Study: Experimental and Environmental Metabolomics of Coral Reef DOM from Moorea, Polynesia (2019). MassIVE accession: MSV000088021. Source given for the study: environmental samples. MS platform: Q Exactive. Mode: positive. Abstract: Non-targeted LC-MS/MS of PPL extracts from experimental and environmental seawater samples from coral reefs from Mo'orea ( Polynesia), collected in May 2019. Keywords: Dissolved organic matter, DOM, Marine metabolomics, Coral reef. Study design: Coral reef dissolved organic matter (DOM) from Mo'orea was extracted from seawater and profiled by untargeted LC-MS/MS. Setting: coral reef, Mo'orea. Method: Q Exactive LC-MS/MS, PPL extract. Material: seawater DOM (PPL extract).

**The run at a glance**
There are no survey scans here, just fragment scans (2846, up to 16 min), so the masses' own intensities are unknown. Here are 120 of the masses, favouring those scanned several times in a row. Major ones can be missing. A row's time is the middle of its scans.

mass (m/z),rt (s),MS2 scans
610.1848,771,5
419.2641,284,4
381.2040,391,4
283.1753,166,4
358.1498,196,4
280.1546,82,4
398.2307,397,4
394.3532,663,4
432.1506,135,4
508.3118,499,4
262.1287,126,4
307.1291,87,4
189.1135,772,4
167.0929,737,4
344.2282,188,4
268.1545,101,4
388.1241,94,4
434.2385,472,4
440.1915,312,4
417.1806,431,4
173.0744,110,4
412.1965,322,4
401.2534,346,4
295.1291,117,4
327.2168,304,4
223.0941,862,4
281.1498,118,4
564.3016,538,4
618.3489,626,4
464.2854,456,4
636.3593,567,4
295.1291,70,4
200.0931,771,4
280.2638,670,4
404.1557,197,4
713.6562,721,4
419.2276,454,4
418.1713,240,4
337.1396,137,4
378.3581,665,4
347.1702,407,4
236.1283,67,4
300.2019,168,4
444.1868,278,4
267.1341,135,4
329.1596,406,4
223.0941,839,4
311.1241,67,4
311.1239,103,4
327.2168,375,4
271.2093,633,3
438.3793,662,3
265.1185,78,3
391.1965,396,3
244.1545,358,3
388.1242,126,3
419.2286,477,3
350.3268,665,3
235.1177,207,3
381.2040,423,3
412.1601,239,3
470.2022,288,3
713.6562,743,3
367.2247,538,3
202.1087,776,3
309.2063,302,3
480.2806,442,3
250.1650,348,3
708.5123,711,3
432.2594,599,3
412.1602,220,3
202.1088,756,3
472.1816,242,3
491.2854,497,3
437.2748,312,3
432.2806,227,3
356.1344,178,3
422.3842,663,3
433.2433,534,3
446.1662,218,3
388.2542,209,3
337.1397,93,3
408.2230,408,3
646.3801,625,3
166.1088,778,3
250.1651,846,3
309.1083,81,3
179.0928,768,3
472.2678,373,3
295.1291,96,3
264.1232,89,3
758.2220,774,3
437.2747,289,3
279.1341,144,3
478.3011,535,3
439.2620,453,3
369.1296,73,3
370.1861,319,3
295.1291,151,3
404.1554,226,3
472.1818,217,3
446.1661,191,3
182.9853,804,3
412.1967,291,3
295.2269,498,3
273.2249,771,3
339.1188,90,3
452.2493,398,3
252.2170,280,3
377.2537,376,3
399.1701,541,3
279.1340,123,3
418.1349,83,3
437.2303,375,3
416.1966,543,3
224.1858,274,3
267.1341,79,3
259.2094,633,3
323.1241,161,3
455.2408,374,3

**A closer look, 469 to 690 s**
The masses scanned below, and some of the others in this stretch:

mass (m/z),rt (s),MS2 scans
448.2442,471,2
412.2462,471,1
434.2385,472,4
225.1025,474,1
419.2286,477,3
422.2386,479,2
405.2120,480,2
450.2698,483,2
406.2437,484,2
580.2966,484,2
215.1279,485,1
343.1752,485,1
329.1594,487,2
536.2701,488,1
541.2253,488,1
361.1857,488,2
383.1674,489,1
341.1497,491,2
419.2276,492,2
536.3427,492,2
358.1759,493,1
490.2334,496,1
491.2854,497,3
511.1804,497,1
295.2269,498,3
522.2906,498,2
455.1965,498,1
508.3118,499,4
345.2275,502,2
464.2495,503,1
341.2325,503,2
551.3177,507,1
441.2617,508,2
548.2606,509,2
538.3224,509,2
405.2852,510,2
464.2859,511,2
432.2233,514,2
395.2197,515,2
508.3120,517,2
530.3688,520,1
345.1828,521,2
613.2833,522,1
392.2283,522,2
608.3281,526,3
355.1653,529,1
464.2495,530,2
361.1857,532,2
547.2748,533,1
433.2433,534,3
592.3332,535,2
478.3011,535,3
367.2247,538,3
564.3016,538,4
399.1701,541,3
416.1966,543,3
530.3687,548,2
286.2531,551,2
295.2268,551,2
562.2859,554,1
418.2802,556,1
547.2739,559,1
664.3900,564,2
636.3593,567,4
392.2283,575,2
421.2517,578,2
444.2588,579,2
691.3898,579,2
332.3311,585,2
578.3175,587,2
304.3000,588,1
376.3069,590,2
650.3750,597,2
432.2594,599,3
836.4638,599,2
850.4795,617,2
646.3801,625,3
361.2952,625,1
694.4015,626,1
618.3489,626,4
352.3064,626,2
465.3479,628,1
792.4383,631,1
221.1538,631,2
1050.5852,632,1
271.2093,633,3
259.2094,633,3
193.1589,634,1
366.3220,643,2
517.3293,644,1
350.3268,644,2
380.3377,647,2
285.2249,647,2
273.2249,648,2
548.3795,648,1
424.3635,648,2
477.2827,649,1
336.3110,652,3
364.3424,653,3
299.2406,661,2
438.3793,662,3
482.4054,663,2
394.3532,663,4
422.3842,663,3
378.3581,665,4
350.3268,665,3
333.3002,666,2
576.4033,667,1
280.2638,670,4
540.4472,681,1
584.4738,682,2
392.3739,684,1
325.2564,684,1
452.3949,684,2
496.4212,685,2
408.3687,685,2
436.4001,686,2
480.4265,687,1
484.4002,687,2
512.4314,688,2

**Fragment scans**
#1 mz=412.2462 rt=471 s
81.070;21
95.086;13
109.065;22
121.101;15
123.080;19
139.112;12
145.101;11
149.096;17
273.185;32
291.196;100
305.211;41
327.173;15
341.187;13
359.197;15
Ion formula probably C19H39ClNO6+. (p = 0.88).
Peak assignments: 81.070: C6H9+ | 95.086: C7H11+ | 109.065: C7H9O+ | 121.101: C9H13+ | 123.080: C8H11O+ | 139.112: C9H15O+ | 145.101: C11H13+ | 149.096: C10H13O+ | 327.173: C18H28ClO3+ | 341.187: C19H30ClO3+

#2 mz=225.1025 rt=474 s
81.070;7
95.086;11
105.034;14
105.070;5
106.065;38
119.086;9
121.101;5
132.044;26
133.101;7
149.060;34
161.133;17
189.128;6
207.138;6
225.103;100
Ion formula C14H13N2O+; adduct and structure open. This ion alone may not settle the call.

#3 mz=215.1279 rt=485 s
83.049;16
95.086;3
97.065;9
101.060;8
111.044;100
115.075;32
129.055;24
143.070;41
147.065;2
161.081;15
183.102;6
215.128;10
Ion formula C11H19O4+; adduct and structure open. Possibly formed in the source. (p = 0.99).
Peak assignments: 83.049: C5H7O+ loss of C6H12O3 | 97.065: C6H9O+ loss of C5H10O3 | 101.060: C5H9O2+ loss of C6H10O2 | 111.044: C6H7O2+ loss of C5H12O2 | 115.075: C6H11O2+ loss of C5H8O2 | 143.070: C7H11O3+ loss of C4H8O | 161.081: C7H13O4+ loss of C4H6 | 183.102: C10H15O3+ loss of CH4O | 215.128: precursor

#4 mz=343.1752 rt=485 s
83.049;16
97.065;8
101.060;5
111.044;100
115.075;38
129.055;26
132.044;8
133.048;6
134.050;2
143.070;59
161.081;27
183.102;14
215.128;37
Ion formula C17H27O7+; adduct and structure open. (p = 0.98).
Peak assignments: 83.049: C5H7O+ | 97.065: C6H9O+ | 101.060: C5H9O2+ | 111.044: C6H7O2+ | 115.075: C6H11O2+ | 143.070: C7H11O3+ | 161.081: C7H13O4+ loss of C10H14O3 | 183.102: C10H15O3+ loss of C7H12O4 | 215.128: C11H19O4+ loss of C6H8O3

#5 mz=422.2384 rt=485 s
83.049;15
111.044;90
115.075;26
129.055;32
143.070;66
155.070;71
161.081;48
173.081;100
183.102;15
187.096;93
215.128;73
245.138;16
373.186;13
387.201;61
C19H36NO9+; most likely C19H32O9 as [M+NH4]+. No structure assigned. (p = 0.99).
Peak assignments: 83.049: C5H7O+ | 111.044: C6H7O2+ | 115.075: C6H11O2+ | 143.070: C7H11O3+ | 155.070: C8H11O3+ | 161.081: C7H13O4+ | 173.081: C8H13O4+ | 183.102: C10H15O3+ | 187.096: C9H15O4+ | 215.128: C11H19O4+ | 245.138: C12H21O5+ loss of C7H15NO4 | 373.186: C18H29O8+ | 387.201: C19H31O8+ loss of H2O + NH3

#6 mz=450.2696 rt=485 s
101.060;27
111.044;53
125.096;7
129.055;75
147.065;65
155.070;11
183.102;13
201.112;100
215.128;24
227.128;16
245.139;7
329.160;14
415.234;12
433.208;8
C21H40NO9+; most likely C21H36O9 as [M+NH4]+. No structure assigned. (p = 0.97).
Peak assignments: 101.060: C5H9O2+ | 111.044: C6H7O2+ | 125.096: C8H13O+ | 147.065: C6H11O4+ | 155.070: C8H11O3+ | 183.102: C10H15O3+ | 201.112: C10H17O4+ | 215.128: C11H19O4+ | 227.128: C12H19O4+ | 245.139: C12H21O5+ | 415.234: C21H35O8+ loss of H2O + NH3

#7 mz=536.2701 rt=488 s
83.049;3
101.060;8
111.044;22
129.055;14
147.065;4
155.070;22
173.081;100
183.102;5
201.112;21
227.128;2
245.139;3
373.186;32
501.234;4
C24H42NO12+; most likely C24H38O12 as [M+NH4]+. No structure assigned. (p = 1.00). Likely class: Carboxylic acids and derivatives.
Peak assignments: 101.060: C5H9O2+ | 111.044: C6H7O2+ | 147.065: C6H11O4+ | 155.070: C8H11O3+ | 173.081: C8H13O4+ | 183.102: C10H15O3+ | 201.112: C10H17O4+ | 373.186: C18H29O8+ loss of C6H13NO4 | 501.234: C24H37O11+ loss of H2O + NH3

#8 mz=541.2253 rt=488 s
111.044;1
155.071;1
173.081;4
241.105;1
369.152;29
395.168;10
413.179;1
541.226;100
Comes out with scan 7, and the two masses fit one molecule, C24H38O12, as [M+NH4]+ there and [M+Na]+ here. That would make the ion C24H38NaO12+.
Structure candidates for C24H38O12 [M+Na]+, most likely first: 0.15 O=C(O)CCCCC(=O)OCCOC(=O)CCCCCCC(=O)OCCOC(=O)CCCCC(=O)O (in silico) | 0.85 other
Peak assignments: 155.071: C8H11O3+ | 173.081: C8H13O4+ | 369.152: C16H26NaO8+ loss of C8H12O4 | 395.168: C18H28NaO8+ loss of C6H10O4 | 541.226: precursor

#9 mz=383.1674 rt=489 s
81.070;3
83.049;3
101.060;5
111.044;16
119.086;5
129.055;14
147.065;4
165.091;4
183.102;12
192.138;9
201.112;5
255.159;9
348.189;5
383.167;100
C17H28NaO8+; most likely C17H28O8 as [M+Na]+. No structure assigned. (p = 0.93). Likely class: Carboxylic acids and derivatives. This ion alone may not settle the call.
Peak assignments: 81.070: C6H9+ | 83.049: C5H7O+ | 101.060: C5H9O2+ | 111.044: C6H7O2+ | 119.086: C9H11+ | 147.065: C6H11O4+ | 165.091: C10H13O2+ | 183.102: C10H15O3+ | 201.112: C10H17O4+ loss of C7H11NaO4 | 255.159: C14H23O4+ loss of C3H5NaO4 | 383.167: precursor

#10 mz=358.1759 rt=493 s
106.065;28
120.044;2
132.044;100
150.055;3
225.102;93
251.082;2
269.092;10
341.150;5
Ion formula probably C19H24N3O4+. (p = 0.64).
Structure candidates for C19H20N2O4 [M+NH4]+, most likely first: 0.12 O=C=Nc1ccc(Cc2ccc(NC(=O)OCCCCO)cc2)cc1 (in silico) | 0.04 CCOCCOC(=O)Nc1ccc(Cc2ccc(N=C=O)cc2)cc1 | 0.84 other
Peak assignments: 106.065: C7H8N+ | 132.044: C8H6NO+ | 225.102: C14H13N2O+ loss of C5H11NO3 | 269.092: C15H13N2O3+ loss of C4H11NO | 341.150: C19H21N2O4+ loss of NH3

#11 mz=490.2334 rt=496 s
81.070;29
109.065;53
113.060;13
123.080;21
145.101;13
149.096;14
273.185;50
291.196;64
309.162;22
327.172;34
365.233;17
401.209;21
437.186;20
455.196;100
Precursor loses H2O + NH3 to 455.196. By mass alone: 149.096 C10H13O+, 145.101 C11H13+, 123.080 C8H11O+, 113.060 C6H9O2+, 109.065 C7H9O+, 81.070 C6H9+. Formula: undetermined. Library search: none.

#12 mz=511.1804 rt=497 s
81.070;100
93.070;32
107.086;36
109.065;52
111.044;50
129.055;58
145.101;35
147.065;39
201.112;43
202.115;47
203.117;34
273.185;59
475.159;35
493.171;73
Precursor loses H2O to 493.171, 2 H2O to 475.159. By mass alone: 147.065 C6H11O4+, 145.101 C11H13+, 111.044 C6H7O2+, 109.065 C7H9O+, 107.086 C8H11+, 93.070 C7H9+, 81.070 C6H9+. Formula candidates: C23H28N4NaO8+, score 0.17. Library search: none.

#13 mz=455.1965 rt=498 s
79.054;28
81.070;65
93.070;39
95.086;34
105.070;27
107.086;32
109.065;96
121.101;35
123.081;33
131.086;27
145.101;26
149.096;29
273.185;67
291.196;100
Formula candidates: C19H37O8P2+, score 0.89. The first would be C19H36O8P2 as [M+H]+. If C19H37O8P2+: fragments: 291.196 C18H27O3+, 273.185 C18H25O2+, 149.096 C10H13O+, 145.101 C11H13+, 131.086 C10H11+, 123.081 C8H11O+, 121.101 C9H13+, 109.065 C7H9O+, 107.086 C8H11+, 105.070 C8H9+, 95.086 C7H11+, 93.070 C7H9+, 81.070 C6H9+, 79.054 C6H7+. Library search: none.

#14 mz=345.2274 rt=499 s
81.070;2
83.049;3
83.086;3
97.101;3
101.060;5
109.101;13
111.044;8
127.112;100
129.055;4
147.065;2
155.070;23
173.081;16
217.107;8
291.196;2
Ion formula probably C18H33O6+. (p = 0.84).
Peak assignments: 101.060: C5H9O2+ | 109.101: C8H13+ | 111.044: C6H7O2+ | 127.112: C8H15O+ | 155.070: C8H11O3+ loss of C10H22O3 | 173.081: C8H13O4+ loss of C10H20O2 | 217.107: C10H17O5+ loss of C8H16O

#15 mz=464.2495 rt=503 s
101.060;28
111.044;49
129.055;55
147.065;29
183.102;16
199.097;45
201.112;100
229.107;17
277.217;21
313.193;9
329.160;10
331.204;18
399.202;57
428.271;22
C21H38NO10+; most likely C21H34O10 as [M+NH4]+. No structure assigned. (p = 0.89).
Peak assignments: 101.060: C5H9O2+ | 111.044: C6H7O2+ | 147.065: C6H11O4+ | 183.102: C10H15O3+ | 199.097: C10H15O4+ | 201.112: C10H17O4+ | 229.107: C11H17O5+ | 277.217: C18H29O2+ loss of C3H9NO8 | 329.160: C16H25O7+ loss of C5H13NO3 | 399.202: C20H31O8+

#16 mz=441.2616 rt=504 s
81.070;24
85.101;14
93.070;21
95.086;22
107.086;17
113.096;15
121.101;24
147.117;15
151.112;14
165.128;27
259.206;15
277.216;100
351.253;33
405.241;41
Precursor loses 2 H2O to 405.241. By mass alone: 165.128 C11H17O+, 151.112 C10H15O+, 147.117 C11H15+, 121.101 C9H13+, 113.096 C7H13O+, 107.086 C8H11+, 95.086 C7H11+, 93.070 C7H9+, 85.101 C6H13+, 81.070 C6H9+. Formula candidates: C25H38NaO5+, score 0.12. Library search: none.

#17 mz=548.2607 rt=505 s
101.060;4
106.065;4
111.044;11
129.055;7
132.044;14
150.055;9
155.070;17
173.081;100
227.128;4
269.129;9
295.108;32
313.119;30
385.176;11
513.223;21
C27H38N3O9+; most likely C27H34N2O9 as [M+NH4]+. No structure assigned. (p = 0.97).
Peak assignments: 101.060: C5H9O2+ | 111.044: C6H7O2+ | 132.044: C8H6NO+ | 150.055: C8H8NO2+ | 155.070: C8H11O3+ | 173.081: C8H13O4+ | 227.128: C12H19O4+ | 269.129: C16H17N2O2+ | 295.108: C17H15N2O3+ | 313.119: C17H17N2O4+ | 385.176: C21H25N2O5+ loss of C6H13NO4 | 513.223: C27H33N2O8+ loss of H2O + NH3

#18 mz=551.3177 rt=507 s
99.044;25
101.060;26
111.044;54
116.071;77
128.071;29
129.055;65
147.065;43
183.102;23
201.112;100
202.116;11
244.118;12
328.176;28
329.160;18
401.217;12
Formula candidates: C25H47N2O11+, score 0.80. If C25H47N2O11+: peaks explained: 401.217 C20H33O8+, 329.160 C16H25O7+, 328.176 C16H26NO6+, 244.118 C11H18NO5+, 201.112 C10H17O4+, 183.102 C10H15O3+, 147.065 C6H11O4+, 128.071 C6H10NO2+, 116.071 C5H10NO2+, 111.044 C6H7O2+, 101.060 C5H9O2+, 99.044 C5H7O2+. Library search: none.

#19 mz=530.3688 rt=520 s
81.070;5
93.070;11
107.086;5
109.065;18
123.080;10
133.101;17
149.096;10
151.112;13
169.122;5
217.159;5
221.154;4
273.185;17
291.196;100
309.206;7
C28H52NO8+; most likely C28H48O8 as [M+NH4]+. No structure assigned. (p = 0.98).
Peak assignments: 81.070: C6H9+ | 93.070: C7H9+ | 107.086: C8H11+ | 109.065: C7H9O+ | 123.080: C8H11O+ | 133.101: C10H13+ | 149.096: C10H13O+ | 151.112: C10H15O+ | 169.122: C10H17O2+ | 217.159: C15H21O+ | 221.154: C14H21O2+ | 273.185: C18H25O2+ | 291.196: C18H27O3+ | 309.206: C18H29O4+

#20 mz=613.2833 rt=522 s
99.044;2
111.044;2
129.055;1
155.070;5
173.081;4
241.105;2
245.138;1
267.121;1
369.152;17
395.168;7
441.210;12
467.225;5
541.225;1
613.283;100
C28H46NaO13+; most likely C28H46O13 as [M+Na]+. No structure assigned. (p = 0.90).
Peak assignments: 99.044: C5H7O2+ | 111.044: C6H7O2+ | 155.070: C8H11O3+ | 173.081: C8H13O4+ | 241.105: C10H18NaO5+ | 245.138: C12H21O5+ | 369.152: C16H26NaO8+ | 395.168: C18H28NaO8+ | 441.210: C20H34NaO9+ loss of C8H12O4 | 467.225: C22H36NaO9+ loss of C6H10O4 | 541.225: C24H38NaO12+ loss of C4H8O | 613.283: precursor

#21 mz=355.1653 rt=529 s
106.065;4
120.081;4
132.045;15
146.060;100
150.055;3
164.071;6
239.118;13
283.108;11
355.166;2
Ion formula probably C20H23N2O4+. (p = 0.69).
Peak assignments: 106.065: C7H8N+ | 120.081: C8H10N+ | 132.045: C8H6NO+ | 146.060: C9H8NO+ | 164.071: C9H10NO2+ loss of C11H13NO2 | 239.118: C15H15N2O+ loss of C5H8O3 | 283.108: C16H15N2O3+ loss of C4H8O | 355.166: precursor

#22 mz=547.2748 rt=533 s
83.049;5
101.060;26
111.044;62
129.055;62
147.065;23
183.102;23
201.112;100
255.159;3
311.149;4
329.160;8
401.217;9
C26H43O12+; most likely C26H42O12 as [M+H]+. No structure assigned. (p = 0.86). Likely class: Carboxylic acids and derivatives.
Structure candidates for C26H42O12 [M+H]+, most likely first: 0.16 O=C(O)CCCCC(=O)OCCCCOC(=O)CCCCC(=O)OCCCCOC(=O)CCCCC(=O)O (in silico) | 0.84 other
Peak assignments: 83.049: C5H7O+ | 101.060: C5H9O2+ | 111.044: C6H7O2+ | 147.065: C6H11O4+ | 183.102: C10H15O3+ | 201.112: C10H17O4+ | 329.160: C16H25O7+ | 401.217: C20H33O8+ loss of C6H10O4

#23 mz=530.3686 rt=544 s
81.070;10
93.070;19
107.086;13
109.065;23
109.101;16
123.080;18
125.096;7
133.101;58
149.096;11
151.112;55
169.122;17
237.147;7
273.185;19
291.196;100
C28H52NO8+; most likely C28H48O8 as [M+NH4]+. No structure assigned. (p = 0.98).
Peak assignments: 81.070: C6H9+ | 93.070: C7H9+ | 107.086: C8H11+ | 109.065: C7H9O+ | 109.101: C8H13+ | 123.080: C8H11O+ | 125.096: C8H13O+ | 133.101: C10H13+ | 149.096: C10H13O+ | 151.112: C10H15O+ | 169.122: C10H17O2+ | 273.185: C18H25O2+ | 291.196: C18H27O3+

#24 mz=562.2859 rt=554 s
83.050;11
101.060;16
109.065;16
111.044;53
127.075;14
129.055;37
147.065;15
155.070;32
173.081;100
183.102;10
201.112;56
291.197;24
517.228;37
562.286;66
Ion formula probably C26H44NO12+. (p = 0.77).
Peak assignments: 83.050: C5H7O+ | 101.060: C5H9O2+ | 109.065: C7H9O+ | 111.044: C6H7O2+ | 127.075: C7H11O2+ | 147.065: C6H11O4+ | 155.070: C8H11O3+ | 173.081: C8H13O4+ | 183.102: C10H15O3+ | 201.112: C10H17O4+ | 517.228: C24H37O12+ loss of C2H7N | 562.286: precursor

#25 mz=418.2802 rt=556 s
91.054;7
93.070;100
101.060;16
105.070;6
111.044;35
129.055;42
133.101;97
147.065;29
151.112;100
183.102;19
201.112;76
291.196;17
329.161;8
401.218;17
C21H40NO7+; most likely C21H36O7 as [M+NH4]+. No structure assigned. (p = 0.92).
Peak assignments: 91.054: C7H7+ | 93.070: C7H9+ | 101.060: C5H9O2+ | 105.070: C8H9+ | 111.044: C6H7O2+ | 133.101: C10H13+ | 147.065: C6H11O4+ | 151.112: C10H15O+ | 183.102: C10H15O3+ | 201.112: C10H17O4+ | 291.196: C18H27O3+

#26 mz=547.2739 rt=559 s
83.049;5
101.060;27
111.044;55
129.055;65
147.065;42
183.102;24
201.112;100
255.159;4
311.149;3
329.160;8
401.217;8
C26H43O12+; most likely C26H42O12 as [M+H]+. No structure assigned. (p = 0.86). Likely class: Carboxylic acids and derivatives.
Structure candidates for C26H42O12 [M+H]+, most likely first: 0.16 O=C(O)CCCCC(=O)OCCCCOC(=O)CCCCC(=O)OCCCCOC(=O)CCCCC(=O)O (in silico) | 0.84 other
Peak assignments: 83.049: C5H7O+ | 101.060: C5H9O2+ | 111.044: C6H7O2+ | 147.065: C6H11O4+ | 183.102: C10H15O3+ | 201.112: C10H17O4+ | 329.160: C16H25O7+ | 401.217: C20H33O8+ loss of C6H10O4

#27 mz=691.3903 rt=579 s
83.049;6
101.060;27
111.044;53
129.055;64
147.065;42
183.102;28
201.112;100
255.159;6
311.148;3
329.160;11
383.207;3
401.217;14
Ion formula probably C34H59O14+. This ion alone may not settle the call. (p = 0.90).
Peak assignments: 83.049: C5H7O+ | 101.060: C5H9O2+ | 111.044: C6H7O2+ | 147.065: C6H11O4+ | 183.102: C10H15O3+ | 201.112: C10H17O4+ | 255.159: C14H23O4+ | 329.160: C16H25O7+ | 401.217: C20H33O8+

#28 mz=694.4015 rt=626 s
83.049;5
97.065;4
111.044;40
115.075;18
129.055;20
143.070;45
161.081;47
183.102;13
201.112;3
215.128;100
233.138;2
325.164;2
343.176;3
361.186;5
C33H60NO14+; most likely C33H56O14 as [M+NH4]+. No structure assigned. (p = 0.97). Likely class: Carboxylic acids and derivatives.
Peak assignments: 83.049: C5H7O+ | 111.044: C6H7O2+ | 115.075: C6H11O2+ | 143.070: C7H11O3+ | 161.081: C7H13O4+ | 183.102: C10H15O3+ | 215.128: C11H19O4+ | 361.186: C17H29O8+

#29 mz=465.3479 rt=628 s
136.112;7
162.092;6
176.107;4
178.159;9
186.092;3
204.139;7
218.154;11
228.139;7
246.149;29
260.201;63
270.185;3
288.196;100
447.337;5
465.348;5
C30H45N2O2+; most likely C30H44N2O2 as [M+H]+. No structure assigned. (p = 1.00). Likely class: Benzene and substituted derivatives.
Structure candidates for C30H44N2O2 [M+H]+, most likely first: 0.10 CC(C)c1cccc(C(C)C)c1NC(=O)CCCCC(=O)Nc1c(C(C)C)cccc1C(C)C (in silico) | 0.90 other
Peak assignments: 136.112: C9H14N+ | 162.092: C10H12NO+ | 178.159: C12H20N+ | 204.139: C13H18NO+ | 218.154: C14H20NO+ | 228.139: C15H18NO+ | 246.149: C15H20NO2+ | 260.201: C17H26NO+ | 288.196: C18H26NO2+ loss of C12H19N | 447.337: C30H43N2O+ loss of H2O | 465.348: precursor

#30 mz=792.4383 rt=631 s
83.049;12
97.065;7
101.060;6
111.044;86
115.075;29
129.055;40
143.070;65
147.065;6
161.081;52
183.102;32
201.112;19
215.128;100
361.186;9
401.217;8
C38H66NO16+; most likely C38H62O16 as [M+NH4]+. No structure assigned. (p = 0.97). Likely class: Carboxylic acids and derivatives.
Peak assignments: 83.049: C5H7O+ | 97.065: C6H9O+ | 101.060: C5H9O2+ | 111.044: C6H7O2+ | 115.075: C6H11O2+ | 143.070: C7H11O3+ | 147.065: C6H11O4+ | 161.081: C7H13O4+ | 183.102: C10H15O3+ | 201.112: C10H17O4+ | 215.128: C11H19O4+ | 361.186: C17H29O8+ | 401.217: C20H33O8+

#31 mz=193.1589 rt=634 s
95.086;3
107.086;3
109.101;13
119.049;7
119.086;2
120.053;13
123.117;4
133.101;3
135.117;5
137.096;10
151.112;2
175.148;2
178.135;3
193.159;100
Ion formula C13H21O+; adduct and structure open. (p = 1.00).
Peak assignments: 95.086: C7H11+ loss of C6H10O | 107.086: C8H11+ loss of C5H10O | 109.101: C8H13+ loss of C5H8O | 119.086: C9H11+ loss of C4H10O | 123.117: C9H15+ loss of C4H6O | 133.101: C10H13+ loss of C3H8O | 135.117: C10H15+ loss of C3H6O | 137.096: C9H13O+ loss of C4H8 | 151.112: C10H15O+ loss of C3H6 | 175.148: C13H19+ loss of H2O | 178.135: C12H18O+• | 193.159: precursor

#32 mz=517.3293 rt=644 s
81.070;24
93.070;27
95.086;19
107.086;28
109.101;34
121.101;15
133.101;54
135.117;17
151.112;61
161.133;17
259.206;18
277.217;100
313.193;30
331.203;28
Formula candidates: C27H50O7P+, score 0.57. The first would be C27H49O7P as [M+H]+. If C27H50O7P+: assigned product ions: 331.203 C17H32O4P+, 313.193 C17H30O3P+, 277.217 C18H29O2+, 259.206 C18H27O+, 161.133 C12H17+, 151.112 C10H15O+, 135.117 C10H15+, 133.101 C10H13+, 121.101 C9H13+, 109.101 C8H13+, 107.086 C8H11+, 95.086 C7H11+, 93.070 C7H9+, 81.070 C6H9+. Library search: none.

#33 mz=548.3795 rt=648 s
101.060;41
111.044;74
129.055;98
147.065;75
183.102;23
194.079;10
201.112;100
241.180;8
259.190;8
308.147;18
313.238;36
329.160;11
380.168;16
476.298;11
[M+NH4]+ of C28H50O9; a weak lead is CCCCOC(=O)CCCCCOC(=O)CCCCCOC(=O)CCCCCOC(=O)CCCCCO or something close to it. (p = 0.50).
Peak assignments: 101.060: C5H9O2+ | 111.044: C6H7O2+ | 147.065: C6H11O4+ | 183.102: C10H15O3+ | 201.112: C10H17O4+ | 241.180: C14H25O3+ | 259.190: C14H27O4+ | 313.238: C18H33O4+

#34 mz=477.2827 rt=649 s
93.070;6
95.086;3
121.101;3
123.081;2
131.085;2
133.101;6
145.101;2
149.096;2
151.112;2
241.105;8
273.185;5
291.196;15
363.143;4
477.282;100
Ion formula probably C25H42NaO7+. (p = 0.57).
Structure candidates for C25H42O7 [M+Na]+, most likely first: 0.17 GEX1Q1, COC(C(C)O)C(C)C1OC1(C)CC(C)C=CC=C(C)C1OC(CC(=O)O)CC(O)C1C | 0.83 other
Peak assignments: 93.070: C7H9+ | 95.086: C7H11+ | 121.101: C9H13+ | 123.081: C8H11O+ | 131.085: C10H11+ | 133.101: C10H13+ | 145.101: C11H13+ | 149.096: C10H13O+ | 151.112: C10H15O+ | 241.105: C10H18NaO5+ | 273.185: C18H25O2+ | 291.196: C18H27O3+ loss of C7H15NaO4 | 363.143: C17H24NaO7+ loss of C8H18 | 477.282: precursor

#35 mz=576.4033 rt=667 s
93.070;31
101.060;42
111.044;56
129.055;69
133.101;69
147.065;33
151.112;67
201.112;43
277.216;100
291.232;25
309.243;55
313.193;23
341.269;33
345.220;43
Ion formula probably C30H59NO7P+. (p = 0.57).
Peak assignments: 93.070: C7H9+ | 101.060: C5H9O2+ | 111.044: C6H7O2+ | 133.101: C10H13+ | 147.065: C6H11O4+ | 151.112: C10H15O+ | 201.112: C10H17O4+ | 277.216: C18H29O2+ | 291.232: C19H31O2+ | 309.243: C19H33O3+ | 313.193: C17H30O3P+ | 341.269: C20H37O4+ | 345.220: C18H34O4P+

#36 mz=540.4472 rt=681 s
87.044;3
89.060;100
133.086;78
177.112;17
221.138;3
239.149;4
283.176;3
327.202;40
[M+NH4]+ of C28H58O8; a weak lead is CCCCCCCCCCCCCCOCCOCCOCCOCCOCCOCCOCCO or something close to it. (p = 0.61). Likely class: Organooxygen compounds.
Peak assignments: 327.202: C14H31O8+

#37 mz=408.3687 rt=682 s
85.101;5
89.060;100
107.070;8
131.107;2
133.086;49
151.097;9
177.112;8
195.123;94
[M+NH4]+ of C22H46O5; a weak lead is 2-[2-[2-(2-tetradecoxyethoxy)ethoxy]ethoxy]ethanol, CCCCCCCCCCCCCCOCCOCCOCCOCCO or something close to it. (p = 0.65). Likely class: Organooxygen compounds.
Peak assignments: 85.101: C6H13+ | 107.070: C4H11O3+ | 151.097: C6H15O4+ | 195.123: C8H19O5+

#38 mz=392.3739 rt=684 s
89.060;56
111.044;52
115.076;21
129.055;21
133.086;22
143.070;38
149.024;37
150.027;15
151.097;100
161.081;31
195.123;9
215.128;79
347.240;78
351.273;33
[M+NH4]+ of C22H46O4; a weak lead is 2-[2-(2-hexadecoxyethoxy)ethoxy]ethanol, CCCCCCCCCCCCCCCCOCCOCCOCCO or something close to it.

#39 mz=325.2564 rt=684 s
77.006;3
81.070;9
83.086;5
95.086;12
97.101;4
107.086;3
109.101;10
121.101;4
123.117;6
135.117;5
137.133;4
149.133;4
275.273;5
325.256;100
Ion formula probably C20H37OS+. (p = 0.53).
Peak assignments: 77.006: C2H5OS+ | 81.070: C6H9+ | 83.086: C6H11+ | 95.086: C7H11+ | 97.101: C7H13+ | 107.086: C8H11+ | 109.101: C8H13+ | 121.101: C9H13+ | 123.117: C9H15+ | 135.117: C10H15+ loss of C10H22OS | 137.133: C10H17+ loss of C10H20OS | 149.133: C11H17+ loss of C9H20OS | 275.273: C20H35+ loss of H2OS | 325.256: precursor

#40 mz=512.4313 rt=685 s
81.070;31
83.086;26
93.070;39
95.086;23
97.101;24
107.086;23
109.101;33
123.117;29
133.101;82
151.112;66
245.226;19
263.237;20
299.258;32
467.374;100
Ion formula C30H58NO5+; adduct and structure open. This scan alone may not settle the call. (p = 0.94).
Peak assignments: 81.070: C6H9+ | 83.086: C6H11+ | 93.070: C7H9+ | 95.086: C7H11+ | 97.101: C7H13+ | 107.086: C8H11+ | 109.101: C8H13+ | 123.117: C9H15+ | 133.101: C10H13+ | 151.112: C10H15O+ | 245.226: C18H29+ | 263.237: C18H31O+ | 299.258: C18H35O3+ | 467.374: C28H51O5+ loss of C2H7N

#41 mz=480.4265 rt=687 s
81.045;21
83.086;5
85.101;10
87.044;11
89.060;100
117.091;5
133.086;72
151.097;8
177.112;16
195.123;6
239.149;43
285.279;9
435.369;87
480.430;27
[M+NH4]+ of C26H54O6; a weak lead is 2-[2-[2-[2-(2-hexadecoxyethoxy)ethoxy]ethoxy]ethoxy]ethanol, CCCCCCCCCCCCCCCCOCCOCCOCCOCCOCCO or something close to it. (p = 0.56).
Peak assignments: 83.086: C6H11+ | 85.101: C6H13+ | 87.044: C4H7O2+ | 117.091: C6H13O2+ | 151.097: C6H15O4+ | 195.123: C8H19O5+ | 239.149: C10H23O6+ | 435.369: C24H51O6+ loss of C2H7N | 480.430: precursor

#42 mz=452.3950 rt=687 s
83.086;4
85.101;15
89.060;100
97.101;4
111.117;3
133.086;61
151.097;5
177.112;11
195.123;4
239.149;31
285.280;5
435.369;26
Likely CCCCCCCCCCCCCCOCCOCCOCCOCCOCCO or a close isomer (C24H50O6, [M+NH4]+). (p = 0.73). Likely class: Organooxygen compounds.
Peak assignments: 85.101: C6H13+ | 97.101: C7H13+ | 151.097: C6H15O4+ | 239.149: C10H23O6+ | 435.369: C24H51O6+ loss of NH3

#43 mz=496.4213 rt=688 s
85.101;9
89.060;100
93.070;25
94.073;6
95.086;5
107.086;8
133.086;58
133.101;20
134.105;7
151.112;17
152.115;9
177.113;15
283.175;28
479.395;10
Ion formula probably C26H58NO7+. (p = 0.64).
Structure candidates for C26H54O7 [M+NH4]+, most likely first: 0.38 3,6,9,12,15,18-Hexaoxadotriacontan-1-ol, CCCCCCCCCCCCCCOCCOCCOCCOCCOCCOCCO | 0.62 other
Peak assignments: 85.101: C6H13+ | 93.070: C7H9+ | 95.086: C7H11+ | 107.086: C8H11+ | 133.101: C10H13+ | 151.112: C10H15O+ | 283.175: C12H27O7+ | 479.395: C26H55O7+ loss of NH3

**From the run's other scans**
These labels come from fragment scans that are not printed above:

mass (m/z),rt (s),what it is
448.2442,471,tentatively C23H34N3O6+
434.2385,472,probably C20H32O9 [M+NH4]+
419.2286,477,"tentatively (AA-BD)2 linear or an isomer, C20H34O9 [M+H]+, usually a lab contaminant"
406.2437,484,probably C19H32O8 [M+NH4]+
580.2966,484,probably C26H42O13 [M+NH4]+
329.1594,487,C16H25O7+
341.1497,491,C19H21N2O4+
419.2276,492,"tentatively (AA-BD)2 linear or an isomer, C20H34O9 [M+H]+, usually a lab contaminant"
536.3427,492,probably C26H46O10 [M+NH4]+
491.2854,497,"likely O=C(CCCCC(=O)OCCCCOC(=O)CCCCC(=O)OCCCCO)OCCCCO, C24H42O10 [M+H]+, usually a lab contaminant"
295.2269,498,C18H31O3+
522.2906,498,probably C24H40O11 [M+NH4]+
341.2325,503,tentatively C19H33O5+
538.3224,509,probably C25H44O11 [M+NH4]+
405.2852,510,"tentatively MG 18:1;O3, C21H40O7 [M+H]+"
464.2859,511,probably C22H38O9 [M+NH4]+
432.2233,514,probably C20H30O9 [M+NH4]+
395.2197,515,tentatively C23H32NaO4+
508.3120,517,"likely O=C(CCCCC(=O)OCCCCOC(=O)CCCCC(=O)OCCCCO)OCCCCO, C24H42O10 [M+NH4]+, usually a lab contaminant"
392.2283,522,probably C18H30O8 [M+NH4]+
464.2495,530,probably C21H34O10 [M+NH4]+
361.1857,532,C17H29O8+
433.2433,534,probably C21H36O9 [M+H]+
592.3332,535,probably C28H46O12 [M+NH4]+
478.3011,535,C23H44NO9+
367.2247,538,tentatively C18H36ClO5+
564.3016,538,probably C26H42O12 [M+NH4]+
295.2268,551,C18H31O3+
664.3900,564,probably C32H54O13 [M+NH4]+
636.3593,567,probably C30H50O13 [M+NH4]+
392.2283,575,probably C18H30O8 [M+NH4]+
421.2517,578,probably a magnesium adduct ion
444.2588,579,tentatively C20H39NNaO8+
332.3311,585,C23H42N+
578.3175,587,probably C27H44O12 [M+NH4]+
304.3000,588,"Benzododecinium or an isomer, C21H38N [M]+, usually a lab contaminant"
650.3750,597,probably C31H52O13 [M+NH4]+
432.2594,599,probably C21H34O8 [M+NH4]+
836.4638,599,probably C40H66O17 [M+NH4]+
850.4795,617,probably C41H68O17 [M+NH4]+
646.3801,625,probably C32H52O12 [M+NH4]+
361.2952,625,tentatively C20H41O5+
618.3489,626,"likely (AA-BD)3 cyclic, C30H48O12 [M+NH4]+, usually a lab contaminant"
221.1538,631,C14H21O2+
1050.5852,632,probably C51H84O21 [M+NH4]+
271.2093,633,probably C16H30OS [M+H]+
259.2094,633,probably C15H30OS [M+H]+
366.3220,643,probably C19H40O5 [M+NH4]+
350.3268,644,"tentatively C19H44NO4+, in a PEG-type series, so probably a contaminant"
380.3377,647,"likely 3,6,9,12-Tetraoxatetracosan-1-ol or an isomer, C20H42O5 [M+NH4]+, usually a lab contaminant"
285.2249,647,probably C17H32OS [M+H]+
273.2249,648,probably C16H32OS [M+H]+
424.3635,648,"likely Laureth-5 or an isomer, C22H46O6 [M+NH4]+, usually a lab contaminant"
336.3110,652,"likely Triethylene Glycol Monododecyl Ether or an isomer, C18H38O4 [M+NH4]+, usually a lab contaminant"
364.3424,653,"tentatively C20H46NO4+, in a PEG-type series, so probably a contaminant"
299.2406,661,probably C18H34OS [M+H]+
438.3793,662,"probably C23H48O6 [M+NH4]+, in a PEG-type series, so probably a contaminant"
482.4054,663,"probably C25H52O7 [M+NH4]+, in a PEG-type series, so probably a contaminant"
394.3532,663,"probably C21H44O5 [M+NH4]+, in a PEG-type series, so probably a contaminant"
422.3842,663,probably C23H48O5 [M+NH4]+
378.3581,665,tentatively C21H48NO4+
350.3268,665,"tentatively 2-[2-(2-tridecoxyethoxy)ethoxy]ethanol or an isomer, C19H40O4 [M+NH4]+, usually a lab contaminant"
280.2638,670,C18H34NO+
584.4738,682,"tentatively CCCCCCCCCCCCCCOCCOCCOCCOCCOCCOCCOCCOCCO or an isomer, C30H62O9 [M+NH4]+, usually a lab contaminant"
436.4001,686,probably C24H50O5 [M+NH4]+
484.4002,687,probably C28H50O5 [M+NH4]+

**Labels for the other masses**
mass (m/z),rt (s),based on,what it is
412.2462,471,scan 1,tentatively C19H39ClNO6+
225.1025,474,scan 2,probably C14H13N2O+
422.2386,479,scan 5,probably C19H32O9 [M+NH4]+
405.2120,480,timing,probably [M+H]+ of the molecule that gives 422.2386 (C19H32O9)
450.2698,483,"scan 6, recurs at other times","probably C21H36O9 [M+NH4]+ (perhaps background, or a peak's tail)"
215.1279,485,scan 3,C11H19O4+
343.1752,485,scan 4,C17H27O7+
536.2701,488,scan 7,probably C24H38O12 [M+NH4]+
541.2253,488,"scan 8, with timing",probably [M+Na]+ of the molecule that gives 536.2701 (C24H38O12)
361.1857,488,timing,probably [M+H]+ of the molecule that gives 383.1674 (C17H28O8)
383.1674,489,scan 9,probably C17H28O8 [M+Na]+
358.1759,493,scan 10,tentatively C19H24N3O4+
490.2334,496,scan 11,not assigned
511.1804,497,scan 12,not assigned
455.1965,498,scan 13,not assigned
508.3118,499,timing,"probably [M+NH4]+ of the molecule that gives 491.2854 (C24H42O10), usually a lab contaminant"
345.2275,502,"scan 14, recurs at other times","tentatively C18H33O6+ (perhaps background, or a peak's tail)"
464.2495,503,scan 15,probably C21H34O10 [M+NH4]+
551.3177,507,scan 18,not assigned
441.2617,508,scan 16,not assigned
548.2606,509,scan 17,probably C27H34N2O9 [M+NH4]+
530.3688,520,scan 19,probably C28H48O8 [M+NH4]+
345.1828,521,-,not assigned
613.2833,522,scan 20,probably C28H46O13 [M+Na]+
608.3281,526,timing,probably [M+NH4]+ of the molecule that gives 613.2833 (C28H46O13)
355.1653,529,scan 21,tentatively C20H23N2O4+
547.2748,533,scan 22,probably C26H42O12 [M+H]+
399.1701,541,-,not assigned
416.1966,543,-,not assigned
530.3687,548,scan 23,probably C28H48O8 [M+NH4]+
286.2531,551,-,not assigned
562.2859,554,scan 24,tentatively C26H44NO12+
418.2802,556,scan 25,probably C21H36O7 [M+NH4]+
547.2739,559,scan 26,probably C26H42O12 [M+H]+
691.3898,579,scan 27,tentatively C34H59O14+
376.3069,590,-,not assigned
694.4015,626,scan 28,probably C33H56O14 [M+NH4]+
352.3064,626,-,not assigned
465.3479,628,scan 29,probably C30H44N2O2 [M+H]+
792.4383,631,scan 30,probably C38H62O16 [M+NH4]+
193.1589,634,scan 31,C13H21O+
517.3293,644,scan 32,not assigned
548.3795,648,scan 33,"tentatively CCCCOC(=O)CCCCCOC(=O)CCCCCOC(=O)CCCCCOC(=O)CCCCCO or an isomer, C28H50O9 [M+NH4]+, usually a lab contaminant"
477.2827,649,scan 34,tentatively C25H42NaO7+
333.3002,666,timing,"probably [M+H]+ of the molecule that gives 350.3268 (tentatively 2-[2-(2-tridecoxyethoxy)ethoxy]ethanol or an isomer), usually a lab contaminant"
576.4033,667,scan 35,tentatively C30H59NO7P+
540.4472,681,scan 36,"tentatively CCCCCCCCCCCCCCOCCOCCOCCOCCOCCOCCOCCO or an isomer, C28H58O8 [M+NH4]+, usually a lab contaminant"
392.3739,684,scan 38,"tentatively 2-[2-(2-hexadecoxyethoxy)ethoxy]ethanol or an isomer, C22H46O4 [M+NH4]+, usually a lab contaminant"
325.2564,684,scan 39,tentatively C20H37OS+
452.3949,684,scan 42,"likely CCCCCCCCCCCCCCOCCOCCOCCOCCOCCO or an isomer, C24H50O6 [M+NH4]+, usually a lab contaminant"
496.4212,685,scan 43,"tentatively C26H58NO7+, in a PEG-type series, so probably a contaminant"
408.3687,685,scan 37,"tentatively 2-[2-[2-(2-tetradecoxyethoxy)ethoxy]ethoxy]ethanol or an isomer, C22H46O5 [M+NH4]+, usually a lab contaminant"
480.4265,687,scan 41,"tentatively 2-[2-[2-[2-(2-hexadecoxyethoxy)ethoxy]ethoxy]ethoxy]ethanol or an isomer, C26H54O6 [M+NH4]+, usually a lab contaminant"
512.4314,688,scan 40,probably C30H58NO5+

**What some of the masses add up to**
- At 479 s, 2 masses probably come from one molecule, C19H32O9: 422.2386 [M+NH4]+ and 405.2120 [M+H]+.
- At 488 s, 2 masses probably come from one molecule, C24H38O12: 536.2701 [M+NH4]+ and 541.2253 [M+Na]+.
- At 489 s, 2 masses probably come from one molecule, C17H28O8: 383.1674 [M+Na]+ and 361.1857 [M+H]+.
- At 497 s, 2 masses probably come from one molecule, likely O=C(CCCCC(=O)OCCCCOC(=O)CCCCC(=O)OCCCCO)OCCCCO (C24H42O10), usually a lab contaminant: 491.2854 [M+H]+ and 508.3118 [M+NH4]+.
- At 522 s, 2 masses probably come from one molecule, C28H46O13: 613.2833 [M+Na]+ and 608.3281 [M+NH4]+.
- At 665 s, 2 masses probably come from one molecule, tentatively 2-[2-(2-tridecoxyethoxy)ethoxy]ethanol or an isomer (C19H40O4), usually a lab contaminant: 350.3268 [M+NH4]+ and 333.3002 [M+H]+.